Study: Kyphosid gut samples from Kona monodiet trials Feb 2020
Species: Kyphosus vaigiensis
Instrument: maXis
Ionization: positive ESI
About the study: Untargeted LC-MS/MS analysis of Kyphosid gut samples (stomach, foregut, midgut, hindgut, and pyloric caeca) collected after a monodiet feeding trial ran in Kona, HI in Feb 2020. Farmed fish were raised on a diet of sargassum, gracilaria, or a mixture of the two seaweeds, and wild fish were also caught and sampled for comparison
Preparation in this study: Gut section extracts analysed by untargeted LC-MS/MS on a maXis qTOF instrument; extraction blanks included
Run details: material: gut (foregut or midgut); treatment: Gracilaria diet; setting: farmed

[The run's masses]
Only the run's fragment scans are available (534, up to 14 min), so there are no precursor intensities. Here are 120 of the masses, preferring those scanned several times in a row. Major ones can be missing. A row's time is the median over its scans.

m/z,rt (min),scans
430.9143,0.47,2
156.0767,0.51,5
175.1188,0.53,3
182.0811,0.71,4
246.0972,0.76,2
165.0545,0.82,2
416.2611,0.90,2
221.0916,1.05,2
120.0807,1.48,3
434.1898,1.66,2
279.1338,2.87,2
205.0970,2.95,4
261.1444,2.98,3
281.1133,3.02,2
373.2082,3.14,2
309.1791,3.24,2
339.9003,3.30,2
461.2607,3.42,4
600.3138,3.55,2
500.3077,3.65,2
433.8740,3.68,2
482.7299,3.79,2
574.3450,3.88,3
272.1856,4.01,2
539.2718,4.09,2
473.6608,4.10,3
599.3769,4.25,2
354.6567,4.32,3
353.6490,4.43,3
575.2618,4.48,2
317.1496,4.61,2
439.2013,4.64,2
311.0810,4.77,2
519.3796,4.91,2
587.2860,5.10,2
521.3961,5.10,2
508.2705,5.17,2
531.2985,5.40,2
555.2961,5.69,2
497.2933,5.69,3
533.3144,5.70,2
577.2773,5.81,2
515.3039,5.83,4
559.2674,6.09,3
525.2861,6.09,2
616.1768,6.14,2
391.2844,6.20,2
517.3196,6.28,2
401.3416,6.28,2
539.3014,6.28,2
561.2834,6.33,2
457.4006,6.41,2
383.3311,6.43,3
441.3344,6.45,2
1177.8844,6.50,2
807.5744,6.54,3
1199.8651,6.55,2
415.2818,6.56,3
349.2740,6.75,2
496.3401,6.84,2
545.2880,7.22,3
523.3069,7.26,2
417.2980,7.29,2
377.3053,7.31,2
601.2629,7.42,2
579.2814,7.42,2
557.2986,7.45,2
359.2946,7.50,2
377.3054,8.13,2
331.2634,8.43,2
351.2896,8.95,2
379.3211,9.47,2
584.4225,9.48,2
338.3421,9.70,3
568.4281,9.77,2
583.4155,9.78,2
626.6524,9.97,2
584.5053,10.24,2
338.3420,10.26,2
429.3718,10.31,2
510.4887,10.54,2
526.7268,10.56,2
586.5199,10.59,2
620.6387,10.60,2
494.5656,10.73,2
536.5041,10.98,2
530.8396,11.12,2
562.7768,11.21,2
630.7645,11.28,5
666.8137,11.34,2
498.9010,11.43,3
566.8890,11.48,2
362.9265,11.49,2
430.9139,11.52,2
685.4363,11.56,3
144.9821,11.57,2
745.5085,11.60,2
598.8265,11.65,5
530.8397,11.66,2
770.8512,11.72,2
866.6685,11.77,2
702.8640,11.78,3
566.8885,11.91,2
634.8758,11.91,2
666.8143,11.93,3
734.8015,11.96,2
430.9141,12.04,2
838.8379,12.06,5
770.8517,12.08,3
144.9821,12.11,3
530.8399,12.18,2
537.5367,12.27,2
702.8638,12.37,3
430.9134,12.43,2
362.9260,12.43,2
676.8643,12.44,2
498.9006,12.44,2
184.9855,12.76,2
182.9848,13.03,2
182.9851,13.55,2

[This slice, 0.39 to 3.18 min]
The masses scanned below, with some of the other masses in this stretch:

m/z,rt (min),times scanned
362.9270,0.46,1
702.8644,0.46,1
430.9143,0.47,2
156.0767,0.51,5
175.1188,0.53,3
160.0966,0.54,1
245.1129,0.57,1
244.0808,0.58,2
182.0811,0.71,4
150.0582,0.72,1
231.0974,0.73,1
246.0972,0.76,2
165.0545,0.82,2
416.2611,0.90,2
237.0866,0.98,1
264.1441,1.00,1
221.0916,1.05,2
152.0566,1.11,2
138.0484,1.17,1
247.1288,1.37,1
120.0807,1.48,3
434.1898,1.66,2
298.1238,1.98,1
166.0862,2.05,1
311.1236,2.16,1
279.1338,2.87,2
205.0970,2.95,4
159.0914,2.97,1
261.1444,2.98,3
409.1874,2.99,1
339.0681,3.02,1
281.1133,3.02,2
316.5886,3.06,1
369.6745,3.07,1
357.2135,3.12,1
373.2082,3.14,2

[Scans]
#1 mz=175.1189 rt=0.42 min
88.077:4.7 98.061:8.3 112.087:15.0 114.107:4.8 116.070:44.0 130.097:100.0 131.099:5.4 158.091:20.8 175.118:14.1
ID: [M+H]+ of C6H14N4O2, probably Arginine, NC(N)=NCCCC(N)C(=O)O. (p = 0.90). Class: Carboxylic acids and derivatives.
Peaks:
175.118 = C6H15N4O2+ precursor
158.091 = C6H12N3O2+ (loss of NH3)
130.097 = C5H12N3O+ (loss of CH3NO)
116.070 = C5H10NO2+ (piece *CCCC(N)C(=O)O)
112.087 = C5H10N3+ (loss of CH5NO2)
Chance of each structure for C6H14N4O2 [M+H]+:
Arginine, NC(N)=NCCCC(N)C(=O)O: 0.90
something else: 0.10

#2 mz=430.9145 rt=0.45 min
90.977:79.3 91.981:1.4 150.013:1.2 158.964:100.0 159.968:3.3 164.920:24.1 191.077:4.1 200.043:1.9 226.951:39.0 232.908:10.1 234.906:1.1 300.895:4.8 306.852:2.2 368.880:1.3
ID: Reads as salt cluster ion. (p = 0.84)

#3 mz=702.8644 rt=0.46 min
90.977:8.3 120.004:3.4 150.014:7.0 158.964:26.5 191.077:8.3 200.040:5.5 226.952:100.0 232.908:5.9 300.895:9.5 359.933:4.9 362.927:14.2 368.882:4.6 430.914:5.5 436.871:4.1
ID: Reads as salt cluster ion. (p = 0.82)

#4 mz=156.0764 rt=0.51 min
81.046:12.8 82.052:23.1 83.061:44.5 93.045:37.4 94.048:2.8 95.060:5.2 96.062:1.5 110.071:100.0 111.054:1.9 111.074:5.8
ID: histidine, C6H9N3O2, [M+H]+, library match (level 2). SMILES NC(Cc1cnc[nH]1)C(=O)O. (Organic acids and derivatives / Carboxylic acids and derivatives).
Peaks:
110.071 = C5H8N3+ histidine immonium
95.060 = C5H7N2+ (loss of CH3NO2)
93.045 = C5H5N2+ (loss of CH5NO2)
83.061 = C4H7N2+ (piece *Cc1cnc[nH]1)
81.046 = C4H5N2+ (piece *Cc1cnc[nH]1)

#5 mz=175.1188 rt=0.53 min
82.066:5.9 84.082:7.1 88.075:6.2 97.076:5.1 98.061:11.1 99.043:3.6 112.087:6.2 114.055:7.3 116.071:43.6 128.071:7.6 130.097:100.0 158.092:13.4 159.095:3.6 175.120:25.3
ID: [M+H]+ of C6H14N4O2, probably Arginine, NC(N)=NCCCC(N)C(=O)O. (p = 0.90). Class: Carboxylic acids and derivatives.
Peaks:
175.120 = C6H15N4O2+ precursor
158.092 = C6H12N3O2+ (loss of NH3)
130.097 = C5H12N3O+ (loss of CH3NO)
116.071 = C5H10NO2+ (piece *CCCC(N)C(=O)O)
114.055 = C5H8NO2+ (loss of CH7N3)
112.087 = C5H10N3+ (loss of CH5NO2)
97.076 = C5H9N2+ (loss of CH6N2O2)
88.075 = C4H10NO+ (loss of C2H5N3O)
82.066 = C5H8N+ (loss of CH7N3O2)
Chance of each structure for C6H14N4O2 [M+H]+:
Arginine, NC(N)=NCCCC(N)C(=O)O: 0.90
something else: 0.10

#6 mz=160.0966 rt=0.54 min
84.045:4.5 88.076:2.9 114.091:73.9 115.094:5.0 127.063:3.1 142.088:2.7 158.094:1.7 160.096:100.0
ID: C7H14NO3+; most likely C7H13NO3 as [M+H]+. No structure assigned. (p = 0.99).
Peaks:
114.091 = C6H12NO+ (loss of CH2O2)
84.045 = C4H6NO+ (loss of C3H8O2)
Chance of each structure for C7H13NO3 [M+H]+:
Betonicine, C[N+]1(C)CC(O)CC1C(=O)[O-]: 0.26
1-ethyl-4-hydroxypyrrolidine-2-carboxylic acid, CCN1CC(O)CC1C(=O)O: 0.06
4-hydroxy-1-methylpiperidine-2-carboxylic acid, CN1CCC(O)CC1C(=O)O: 0.03
something else: 0.65

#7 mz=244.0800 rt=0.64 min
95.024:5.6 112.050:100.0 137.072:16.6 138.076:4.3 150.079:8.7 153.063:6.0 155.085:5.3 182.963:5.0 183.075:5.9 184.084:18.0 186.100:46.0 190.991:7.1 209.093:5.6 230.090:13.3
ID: Low-mass fragments fit 155.085 C12H11+, 112.050 C4H6N3O+, 95.024 C4H3N2O+. Formula: undetermined. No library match.

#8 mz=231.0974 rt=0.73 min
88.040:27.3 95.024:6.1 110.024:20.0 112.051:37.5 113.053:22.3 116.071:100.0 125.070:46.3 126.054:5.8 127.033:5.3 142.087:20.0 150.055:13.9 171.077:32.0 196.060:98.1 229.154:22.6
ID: C9H15N2O5+; most likely C9H14N2O5 as [M+H]+. No structure assigned. (p = 0.98). Class: Carboxylic acids and derivatives.
Peaks:
196.060 = C9H10NO4+ (loss of H2O + NH3)
171.077 = C7H11N2O3+ (loss of C2H4O2)
150.055 = C8H8NO2+
142.087 = C7H12NO2+ (loss of C2H3NO3)
125.070 = C6H9N2O+ (loss of C3H6O4)
116.071 = C5H10NO2+ (loss of C4H5NO3)
110.024 = C5H4NO2+ (loss of C4H11NO3)
95.024 = C4H3N2O+ (loss of C5H12O4)
88.040 = C3H6NO2+ (loss of C6H9NO3)
Chance of each structure for C9H14N2O5 [M+H]+:
Aspartyl-proline, NC(CC(=O)O)C(=O)N1CCCC1C(=O)O: 0.27
something else: 0.73

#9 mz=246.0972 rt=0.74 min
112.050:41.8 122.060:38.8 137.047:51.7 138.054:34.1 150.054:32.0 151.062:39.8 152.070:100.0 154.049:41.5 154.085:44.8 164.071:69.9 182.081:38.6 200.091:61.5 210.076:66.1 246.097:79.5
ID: Tentatively Mycosporine glycine, COC1=C(NCC(=O)O)CC(O)(CO)CC1=O (C10H15NO6, [M+H]+). (p = 0.56). Class: Carboxylic acids and derivatives.
Peaks:
246.097 = C10H16NO6+ precursor
210.076 = C10H12NO4+ (loss of 2 H2O)
200.091 = C9H14NO4+ (loss of CH2O2)
182.081 = C9H12NO3+ (loss of CH2O2 + H2O)
164.071 = C9H10NO2+
154.049 = C7H8NO3+ (loss of C3H8O3)
152.070 = C8H10NO2+ (loss of C2H6O4)
151.062 = C8H9NO2+•
150.054 = C8H8NO2+
138.054 = C7H8NO2+ (loss of C3H8O4)
137.047 = C7H7NO2+•
122.060 = C7H8NO+ (loss of C3H8O5)
Chance of each structure for C10H15NO6 [M+H]+:
Mycosporine glycine, COC1=C(NCC(=O)O)CC(O)(CO)CC1=O: 0.56
something else: 0.44

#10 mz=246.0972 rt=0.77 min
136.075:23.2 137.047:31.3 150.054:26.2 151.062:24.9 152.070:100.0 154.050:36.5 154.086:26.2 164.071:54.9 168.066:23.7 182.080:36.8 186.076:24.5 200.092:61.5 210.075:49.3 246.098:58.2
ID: Tentatively Mycosporine glycine, COC1=C(NCC(=O)O)CC(O)(CO)CC1=O (C10H15NO6, [M+H]+). (p = 0.56). Class: Carboxylic acids and derivatives.
Peaks:
246.098 = C10H16NO6+ precursor
210.075 = C10H12NO4+ (loss of 2 H2O)
200.092 = C9H14NO4+ (loss of CH2O2)
186.076 = C8H12NO4+ (loss of C2H4O2)
182.080 = C9H12NO3+ (loss of CH2O2 + H2O)
168.066 = C8H10NO3+ (loss of C2H6O3)
164.071 = C9H10NO2+
154.086 = C8H12NO2+ (loss of C2H4O4)
154.050 = C7H8NO3+ (loss of C3H8O3)
152.070 = C8H10NO2+ (loss of C2H6O4)
150.054 = C8H8NO2+
137.047 = C7H7NO2+•
136.075 = C8H10NO+ (loss of C2H6O5)
Chance of each structure for C10H15NO6 [M+H]+:
Mycosporine glycine, COC1=C(NCC(=O)O)CC(O)(CO)CC1=O: 0.56
something else: 0.44

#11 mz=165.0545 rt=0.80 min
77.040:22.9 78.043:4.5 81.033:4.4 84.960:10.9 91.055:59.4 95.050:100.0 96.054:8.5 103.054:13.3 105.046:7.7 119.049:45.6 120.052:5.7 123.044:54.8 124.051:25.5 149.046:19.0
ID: Ion formula probably C9H9O3+. This scan alone may not settle the call. (p = 0.77).
Peaks:
123.044 = C7H7O2+ (loss of C2H2O)
119.049 = C8H7O+ (loss of CH2O2)
103.054 = C8H7+ (loss of CH2O3)
95.050 = C6H7O+ (loss of C3H2O2)
91.055 = C7H7+ (loss of C2H2O3)
81.033 = C5H5O+ (loss of C4H4O2)
77.040 = C6H5+ (loss of C3H4O3)

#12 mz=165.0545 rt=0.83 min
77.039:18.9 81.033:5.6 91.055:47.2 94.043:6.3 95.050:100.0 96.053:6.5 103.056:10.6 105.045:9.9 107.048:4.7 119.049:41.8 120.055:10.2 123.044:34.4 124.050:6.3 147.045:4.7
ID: The ion is C9H9O3+. (p = 1.00).
Peaks:
147.045 = C9H7O2+ (loss of H2O)
123.044 = C7H7O2+ (loss of C2H2O)
119.049 = C8H7O+ (loss of CH2O2)
107.048 = C7H7O+ (loss of C2H2O2)
95.050 = C6H7O+ (loss of C3H2O2)
91.055 = C7H7+ (loss of C2H2O3)
81.033 = C5H5O+ (loss of C4H4O2)
77.039 = C6H5+ (loss of C3H4O3)

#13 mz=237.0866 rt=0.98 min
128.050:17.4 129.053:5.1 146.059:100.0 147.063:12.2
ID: C11H13N2O4+; most likely C11H12N2O4 as [M+H]+. No structure assigned. (p = 0.74).
Peaks:
146.059 = C9H8NO+ (loss of C2H5NO3)
128.050 = C9H6N+ (loss of C2H7NO4)
Chance of each structure for C11H12N2O4 [M+H]+:
3-(3-hydroxy-2-oxo-2,3-dihydro-1H-indol-3-yl)-alanine, NC(CC1(O)C(=O)Nc2ccccc21)C(=O)O: 0.22
Formylkynurenine, NC(CC(=O)c1ccccc1NC=O)C(=O)O: 0.11
something else: 0.67

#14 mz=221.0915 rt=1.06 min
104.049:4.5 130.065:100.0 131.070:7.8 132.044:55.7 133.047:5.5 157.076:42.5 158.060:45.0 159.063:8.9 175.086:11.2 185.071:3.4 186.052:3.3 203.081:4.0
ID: C11H13N2O3+; most likely C11H12N2O3 as [M+H]+. No structure assigned. (p = 0.99). Class: Indoles and derivatives.
Peaks:
203.081 = C11H11N2O2+ (loss of H2O)
175.086 = C10H11N2O+ (loss of CH2O2)
158.060 = C10H8NO+ (loss of CH5NO2)
157.076 = C10H9N2+ (loss of CH2O2 + H2O)
132.044 = C8H6NO+ (loss of C3H7NO2)
130.065 = C9H8N+ (loss of C2H5NO3)
104.049 = C7H6N+ (loss of C4H7NO3)
Chance of each structure for C11H12N2O3 [M+H]+:
Oxindolylalanine, NC(CC1C(=O)Nc2ccccc21)C(=O)O: 0.32
2-amino-3-(3-hydroxyindol-3-yl)propanoic acid, NC(CC1(O)C=Nc2ccccc21)C(=O)O: 0.05
2-(3-amino-2-oxo-3,4-dihydro-1H-quinolin-4-yl)acetic acid, NC1C(=O)Nc2ccccc2C1CC(=O)O: 0.04
NC1CC2(O)C(O)c3ccccc3N2C1=O (in silico): 0.03
something else: 0.56

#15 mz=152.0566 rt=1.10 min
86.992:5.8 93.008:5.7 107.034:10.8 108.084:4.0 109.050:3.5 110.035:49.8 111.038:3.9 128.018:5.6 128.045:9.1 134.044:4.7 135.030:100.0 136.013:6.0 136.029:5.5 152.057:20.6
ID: C5H5N5O, seen as [M+H]+. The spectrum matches guanine, Nc1nc(=O)c2[nH]cnc2[nH]1 (MSI level 2). (Organoheterocyclic compounds > Imidazopyrimidines).
Peaks:
152.057 = C5H6N5O+ precursor
135.030 = C5H3N4O+ (loss of NH3)
110.035 = C4H4N3O+ (loss of CH2N2)
109.050 = C4H5N4+ (loss of HNCO)

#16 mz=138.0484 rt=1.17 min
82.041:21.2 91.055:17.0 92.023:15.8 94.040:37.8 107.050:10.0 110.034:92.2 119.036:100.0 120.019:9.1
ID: Formula: undetermined. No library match.

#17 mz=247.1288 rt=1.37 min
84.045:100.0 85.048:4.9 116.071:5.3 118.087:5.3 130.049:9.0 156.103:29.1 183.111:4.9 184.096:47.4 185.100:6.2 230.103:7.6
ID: C10H19N2O5+; most likely C10H18N2O5 as [M+H]+. No structure assigned. (p = 0.90). Class: Carboxylic acids and derivatives. This scan alone may not settle the call.
Peaks:
230.103 = C10H16NO5+ (loss of NH3)
184.096 = C9H14NO3+ (loss of CH5NO2)
156.103 = C8H14NO2+ (loss of C2H5NO3)
130.049 = C5H8NO3+ (loss of C5H11NO2)
118.087 = C5H12NO2+ (loss of C5H7NO3)
116.071 = C5H10NO2+ (loss of C5H9NO3)
84.045 = C4H6NO+ (loss of C6H13NO4)
Chance of each structure for C10H18N2O5 [M+H]+:
gamma-glutamylvaline, CC(C)C(NC(=O)CCC(N)C(=O)O)C(=O)O: 0.21
something else: 0.79

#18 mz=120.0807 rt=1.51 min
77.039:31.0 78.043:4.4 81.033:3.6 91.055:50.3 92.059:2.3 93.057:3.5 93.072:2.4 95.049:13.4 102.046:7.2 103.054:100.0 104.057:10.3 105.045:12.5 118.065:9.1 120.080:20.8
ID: The ion is C8H10N+. (p = 1.00).
Peaks:
120.080 = C8H10N+ precursor
103.054 = C8H7+ (loss of NH3)
91.055 = C7H7+ (loss of CH3N)
77.039 = C6H5+ (loss of C2H5N)

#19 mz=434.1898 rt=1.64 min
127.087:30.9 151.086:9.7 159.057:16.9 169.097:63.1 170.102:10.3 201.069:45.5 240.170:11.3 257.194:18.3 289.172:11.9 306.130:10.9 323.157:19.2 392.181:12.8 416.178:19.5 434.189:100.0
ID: Ion formula probably C17H32N5O4S2+. (p = 0.53).
Peaks:
434.189 = C17H32N5O4S2+ precursor
416.178 = C17H30N5O3S2+ (loss of H2O)
323.157 = C12H27N4O2S2+ (loss of C5H5NO2)
306.130 = C12H24N3O2S2+ (loss of C5H8N2O2)
240.170 = C12H22N3O2+ (loss of C5H10N2O2S2)
169.097 = C8H13N2O2+
151.086 = C8H11N2O+
127.087 = C6H11N2O+

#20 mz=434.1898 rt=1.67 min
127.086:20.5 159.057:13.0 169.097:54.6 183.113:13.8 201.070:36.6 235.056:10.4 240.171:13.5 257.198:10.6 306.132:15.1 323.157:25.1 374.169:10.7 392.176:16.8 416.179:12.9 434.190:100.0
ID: Ion formula probably C17H32N5O4S2+. This scan alone may not settle the call. (p = 0.68).
Peaks:
434.190 = C17H32N5O4S2+ precursor
416.179 = C17H30N5O3S2+ (loss of H2O)
374.169 = C15H28N5O2S2+ (loss of C2H4O2)
323.157 = C12H27N4O2S2+ (loss of C5H5NO2)
257.198 = C12H25N4O2+ (loss of C5H7NO2S2)
240.171 = C12H22N3O2+ (loss of C5H10N2O2S2)
235.056 = C8H15N2O2S2+ (loss of C9H17N3O2)
183.113 = C9H15N2O2+
169.097 = C8H13N2O2+
127.086 = C6H11N2O+

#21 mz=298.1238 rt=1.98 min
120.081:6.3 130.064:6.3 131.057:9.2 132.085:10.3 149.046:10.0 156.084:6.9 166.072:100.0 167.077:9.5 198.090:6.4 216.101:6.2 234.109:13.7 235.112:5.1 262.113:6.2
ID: Low-mass fragments fit 166.072 C6H8N5O+, 120.081 C8H10N+. Formula: undetermined. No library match.

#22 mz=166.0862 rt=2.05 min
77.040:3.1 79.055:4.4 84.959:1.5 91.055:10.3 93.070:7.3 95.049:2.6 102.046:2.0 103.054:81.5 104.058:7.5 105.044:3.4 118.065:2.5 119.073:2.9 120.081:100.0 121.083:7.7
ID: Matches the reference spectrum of Phenylalanine. Formula C9H11NO2, ion [M+H]+, structure NC(Cc1ccccc1)C(=O)O. No standard was run, so an isomer is possible. Class: Carboxylic acids and derivatives.
Peaks:
120.081 = C8H10N+ phenylalanine immonium
118.065 = C8H8N+ (loss of CH4O2)
103.054 = C8H7+ (loss of CH5NO2)
95.049 = C6H7O+ (loss of C3H5NO)
93.070 = C7H9+ (piece *Cc1ccccc1)
91.055 = C7H7+ benzyl/tropylium
79.055 = C6H7+ (piece *c1ccccc1)

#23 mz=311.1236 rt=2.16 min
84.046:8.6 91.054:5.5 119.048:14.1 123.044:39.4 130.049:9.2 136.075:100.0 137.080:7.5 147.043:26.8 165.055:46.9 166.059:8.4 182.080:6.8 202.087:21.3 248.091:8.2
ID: C14H18N2O6, seen as [M+H]+. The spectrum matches Glutamyltyrosine, NC(CCC(=O)NC(Cc1ccc(O)cc1)C(=O)O)C(=O)O (MSI level 2). (Carboxylic acids and derivatives).
Peaks:
202.087 = C12H12NO2+ (loss of C2H7NO4)
165.055 = C9H9O3+ (piece *C(Cc1ccc(O)cc1)C(=O)O)
147.043 = C9H7O2+ (loss of C5H12N2O4)
136.075 = C8H10NO+ tyrosine immonium
130.049 = C5H8NO3+ (piece *C(=O)CCC(N)C(=O)O)
123.044 = C7H7O2+ (loss of C7H12N2O4)
119.048 = C8H7O+ (loss of C6H12N2O5)
91.054 = C7H7+ benzyl/tropylium

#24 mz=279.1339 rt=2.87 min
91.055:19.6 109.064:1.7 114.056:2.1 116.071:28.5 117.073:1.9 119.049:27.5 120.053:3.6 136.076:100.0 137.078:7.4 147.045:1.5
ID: [M+H]+ of tyrosyl-proline (C14H18N2O4); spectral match. NC(Cc1ccc(O)cc1)C(=O)N1CCCC1C(=O)O Regioisomers cannot be ruled out by MS2. Compound class: Organic acids and derivatives > Carboxylic acids and derivatives.
Peaks:
136.076 = C8H10NO+ tyrosine immonium
119.049 = C8H7O+ (loss of C6H12N2O3)
116.071 = C5H10NO2+ (piece *N1CCCC1C(=O)O)
114.056 = C5H8NO2+ (piece *N1CCCC1C(=O)O)
91.055 = C7H7+ benzyl/tropylium

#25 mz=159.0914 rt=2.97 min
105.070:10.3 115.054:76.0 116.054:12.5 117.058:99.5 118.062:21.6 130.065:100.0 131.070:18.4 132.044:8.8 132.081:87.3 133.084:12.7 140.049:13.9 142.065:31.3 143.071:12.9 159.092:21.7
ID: C10H11N2+; most likely C10H10N2 as [M+H]+. No structure assigned. (p = 0.94). Class: Indoles and derivatives.
Peaks:
159.092 = C10H11N2+ precursor
142.065 = C10H8N+ (loss of NH3)
132.081 = C9H10N+ (loss of HCN)
130.065 = C9H8N+ (loss of CH3N)
117.058 = C8H7N+•
115.054 = C9H7+ (loss of CH4N2)
105.070 = C8H9+ (loss of C2H2N2)
Chance of each structure for C10H10N2 [M+H]+:
1,2,3,4-tetrahydropyrrolo[2,3-b]indole, c1ccc2c3c([nH]c2c1)NCC3: 0.39
3-(aziridin-2-yl)-1H-indole, c1ccc2c(C3CN3)c[nH]c2c1: 0.10
2-(1H-indol-3-yl)ethanimine, N=CCc1c[nH]c2ccccc12: 0.06
something else: 0.45

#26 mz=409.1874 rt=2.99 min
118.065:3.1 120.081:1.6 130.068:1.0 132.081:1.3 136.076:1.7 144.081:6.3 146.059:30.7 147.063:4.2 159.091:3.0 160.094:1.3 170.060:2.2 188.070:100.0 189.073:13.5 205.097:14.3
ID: The ion is C22H25N4O4+. (p = 0.99). Class: Indoles and derivatives.
Peaks:
205.097 = C11H13N2O2+
188.070 = C11H10NO2+
146.059 = C9H8NO+
144.081 = C10H10N+

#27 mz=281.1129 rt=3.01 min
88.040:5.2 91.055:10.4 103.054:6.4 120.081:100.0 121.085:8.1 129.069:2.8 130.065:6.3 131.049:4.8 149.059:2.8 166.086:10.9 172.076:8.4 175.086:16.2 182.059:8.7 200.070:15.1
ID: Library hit: Asp-Phe; C13H16N2O5; [M+H]+; NC(CC(=O)O)C(O)=NC(Cc1ccccc1)C(=O)O. A positional isomer or stereoisomer could give the same spectrum. Class: Organic acids and derivatives > Carboxylic acids and derivatives.
Peaks:
200.070 = C12H10NO2+
175.086 = C10H11N2O+ (loss of C3H6O4)
172.076 = C11H10NO+ (loss of C2H7NO4)
166.086 = C9H12NO2+ (loss of C4H5NO3)
149.059 = C9H9O2+ (piece *C(Cc1ccccc1)C(=O)O)
131.049 = C9H7O+ (loss of C4H10N2O4)
130.065 = C9H8N+ (loss of C4H9NO5)
129.069 = C10H9+ (loss of C3H8N2O5)
120.081 = C8H10N+ phenylalanine immonium
103.054 = C8H7+ (loss of C5H10N2O5)
88.040 = C3H6NO2+ (loss of C10H11NO3)

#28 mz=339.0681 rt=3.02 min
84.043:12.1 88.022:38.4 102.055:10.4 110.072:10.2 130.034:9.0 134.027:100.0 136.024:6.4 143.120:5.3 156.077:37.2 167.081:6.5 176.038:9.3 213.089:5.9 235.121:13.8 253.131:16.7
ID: Low-mass fragments fit 102.055 C4H8NO2+. Formula: undetermined. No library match.

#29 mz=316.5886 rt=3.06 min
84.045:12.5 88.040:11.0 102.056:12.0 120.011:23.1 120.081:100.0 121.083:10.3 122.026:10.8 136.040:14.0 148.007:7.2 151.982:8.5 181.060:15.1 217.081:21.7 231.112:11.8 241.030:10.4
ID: Formula: undetermined. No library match.

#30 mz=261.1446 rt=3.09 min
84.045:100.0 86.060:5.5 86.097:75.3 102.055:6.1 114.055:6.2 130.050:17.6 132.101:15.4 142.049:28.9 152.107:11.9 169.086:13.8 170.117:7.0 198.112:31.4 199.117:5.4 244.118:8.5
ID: Tentative: gamma-Glutamylleucine (C11H20N2O5, [M+H]+), CC(C)CC(NC(=O)CCC(N)C(=O)O)C(=O)O, or a close isomer. Belongs to Organic acids and derivatives / Carboxylic acids and derivatives.
Peaks:
198.112 = C10H16NO3+ (loss of CH5NO2)
170.117 = C9H16NO2+ (loss of C2H5NO3)
152.107 = C9H14NO+ (loss of C2H7NO4)
142.049 = C6H8NO3+ (loss of C5H13NO2)
132.101 = C6H14NO2+ (loss of C5H7NO3)
130.050 = C5H8NO3+ (loss of C6H13NO2)
114.055 = C5H8NO2+ (loss of C6H13NO3)
86.097 = C5H12N+ (loss of C6H9NO5)
84.045 = C4H6NO+ (loss of C7H15NO4)

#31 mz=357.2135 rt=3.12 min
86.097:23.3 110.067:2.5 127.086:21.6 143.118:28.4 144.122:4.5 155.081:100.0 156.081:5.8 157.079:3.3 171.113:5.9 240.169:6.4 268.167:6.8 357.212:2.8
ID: C16H29N4O5+; most likely C16H28N4O5 as [M+H]+. No structure assigned. (p = 0.99).
Peaks:
357.212 = C16H29N4O5+ precursor
171.113 = C8H15N2O2+ (loss of C8H14N2O3)
156.081 = C11H10N+
155.081 = C7H11N2O2+
143.118 = C7H15N2O+
127.086 = C6H11N2O+
86.097 = C5H12N+
Chance of each structure for C16H28N4O5 [M+H]+:
CC(C)CC(NC(=O)CNC(=O)C1CCCN1)C(=O)NC(C)C(=O)O (in silico): 0.09
CCC(C)C(NC(=O)CNC(=O)C1CCCN1)C(=O)NC(C)C(=O)O (in silico): 0.08
something else: 0.83

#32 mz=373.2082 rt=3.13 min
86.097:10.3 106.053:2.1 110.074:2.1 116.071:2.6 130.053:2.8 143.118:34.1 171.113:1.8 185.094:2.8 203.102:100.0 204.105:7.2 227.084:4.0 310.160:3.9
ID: Ion formula probably C16H29N4O6+. Another ion of the same compound would help confirm this. (p = 0.78).
Peaks:
203.102 = C8H15N2O4+ (loss of C8H14N2O2)
143.118 = C7H15N2O+
86.097 = C5H12N+

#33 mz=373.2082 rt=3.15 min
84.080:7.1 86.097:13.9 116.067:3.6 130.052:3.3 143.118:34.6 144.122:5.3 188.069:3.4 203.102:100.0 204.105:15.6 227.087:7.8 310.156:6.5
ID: Ion formula probably C16H29N4O6+. Another ion of the same compound would help confirm this. (p = 0.71).
Peaks:
203.102 = C8H15N2O4+ (loss of C8H14N2O2)
143.118 = C7H15N2O+
86.097 = C5H12N+
84.080 = C5H10N+

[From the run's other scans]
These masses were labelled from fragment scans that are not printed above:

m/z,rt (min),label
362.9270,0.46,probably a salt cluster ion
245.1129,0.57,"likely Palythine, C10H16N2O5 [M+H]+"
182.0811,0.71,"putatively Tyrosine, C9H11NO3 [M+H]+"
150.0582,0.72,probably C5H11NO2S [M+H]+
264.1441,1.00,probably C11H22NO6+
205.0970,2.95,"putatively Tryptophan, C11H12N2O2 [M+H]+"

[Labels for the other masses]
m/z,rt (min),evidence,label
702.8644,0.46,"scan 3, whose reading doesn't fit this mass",not assigned
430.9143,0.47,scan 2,probably a salt cluster ion
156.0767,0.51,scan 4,"putatively histidine, C6H9N3O2 [M+H]+"
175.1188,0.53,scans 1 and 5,"likely Arginine, C6H14N4O2 [M+H]+"
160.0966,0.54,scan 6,probably C7H13NO3 [M+H]+
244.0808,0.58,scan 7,not assigned
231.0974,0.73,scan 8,probably C9H14N2O5 [M+H]+
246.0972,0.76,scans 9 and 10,"tentatively Mycosporine glycine, C10H15NO6 [M+H]+"
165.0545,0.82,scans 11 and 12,tentatively C9H9O3+
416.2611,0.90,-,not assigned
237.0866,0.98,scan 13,probably C11H12N2O4 [M+H]+
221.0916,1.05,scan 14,probably C11H12N2O3 [M+H]+
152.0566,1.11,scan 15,"putatively guanine, C5H5N5O [M+H]+"
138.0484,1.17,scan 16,not assigned
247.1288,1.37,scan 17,probably C10H18N2O5 [M+H]+
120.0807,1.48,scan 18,C8H10N+
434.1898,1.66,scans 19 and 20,tentatively C17H32N5O4S2+
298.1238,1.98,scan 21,not assigned
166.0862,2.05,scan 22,"putatively Phenylalanine, C9H11NO2 [M+H]+"
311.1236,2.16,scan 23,"putatively Glutamyltyrosine, C14H18N2O6 [M+H]+"
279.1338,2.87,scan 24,"putatively tyrosyl-proline, C14H18N2O4 [M+H]+"
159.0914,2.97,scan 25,probably C10H10N2 [M+H]+
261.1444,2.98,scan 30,"tentatively gamma-Glutamylleucine or an isomer, C11H20N2O5 [M+H]+"
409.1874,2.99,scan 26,C22H25N4O4+
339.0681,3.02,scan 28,not assigned
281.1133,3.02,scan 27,"putatively Asp-Phe, C13H16N2O5 [M+H]+"
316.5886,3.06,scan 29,not assigned
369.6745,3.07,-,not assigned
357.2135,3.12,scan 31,probably C16H28N4O5 [M+H]+
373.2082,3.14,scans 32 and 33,tentatively C16H29N4O6+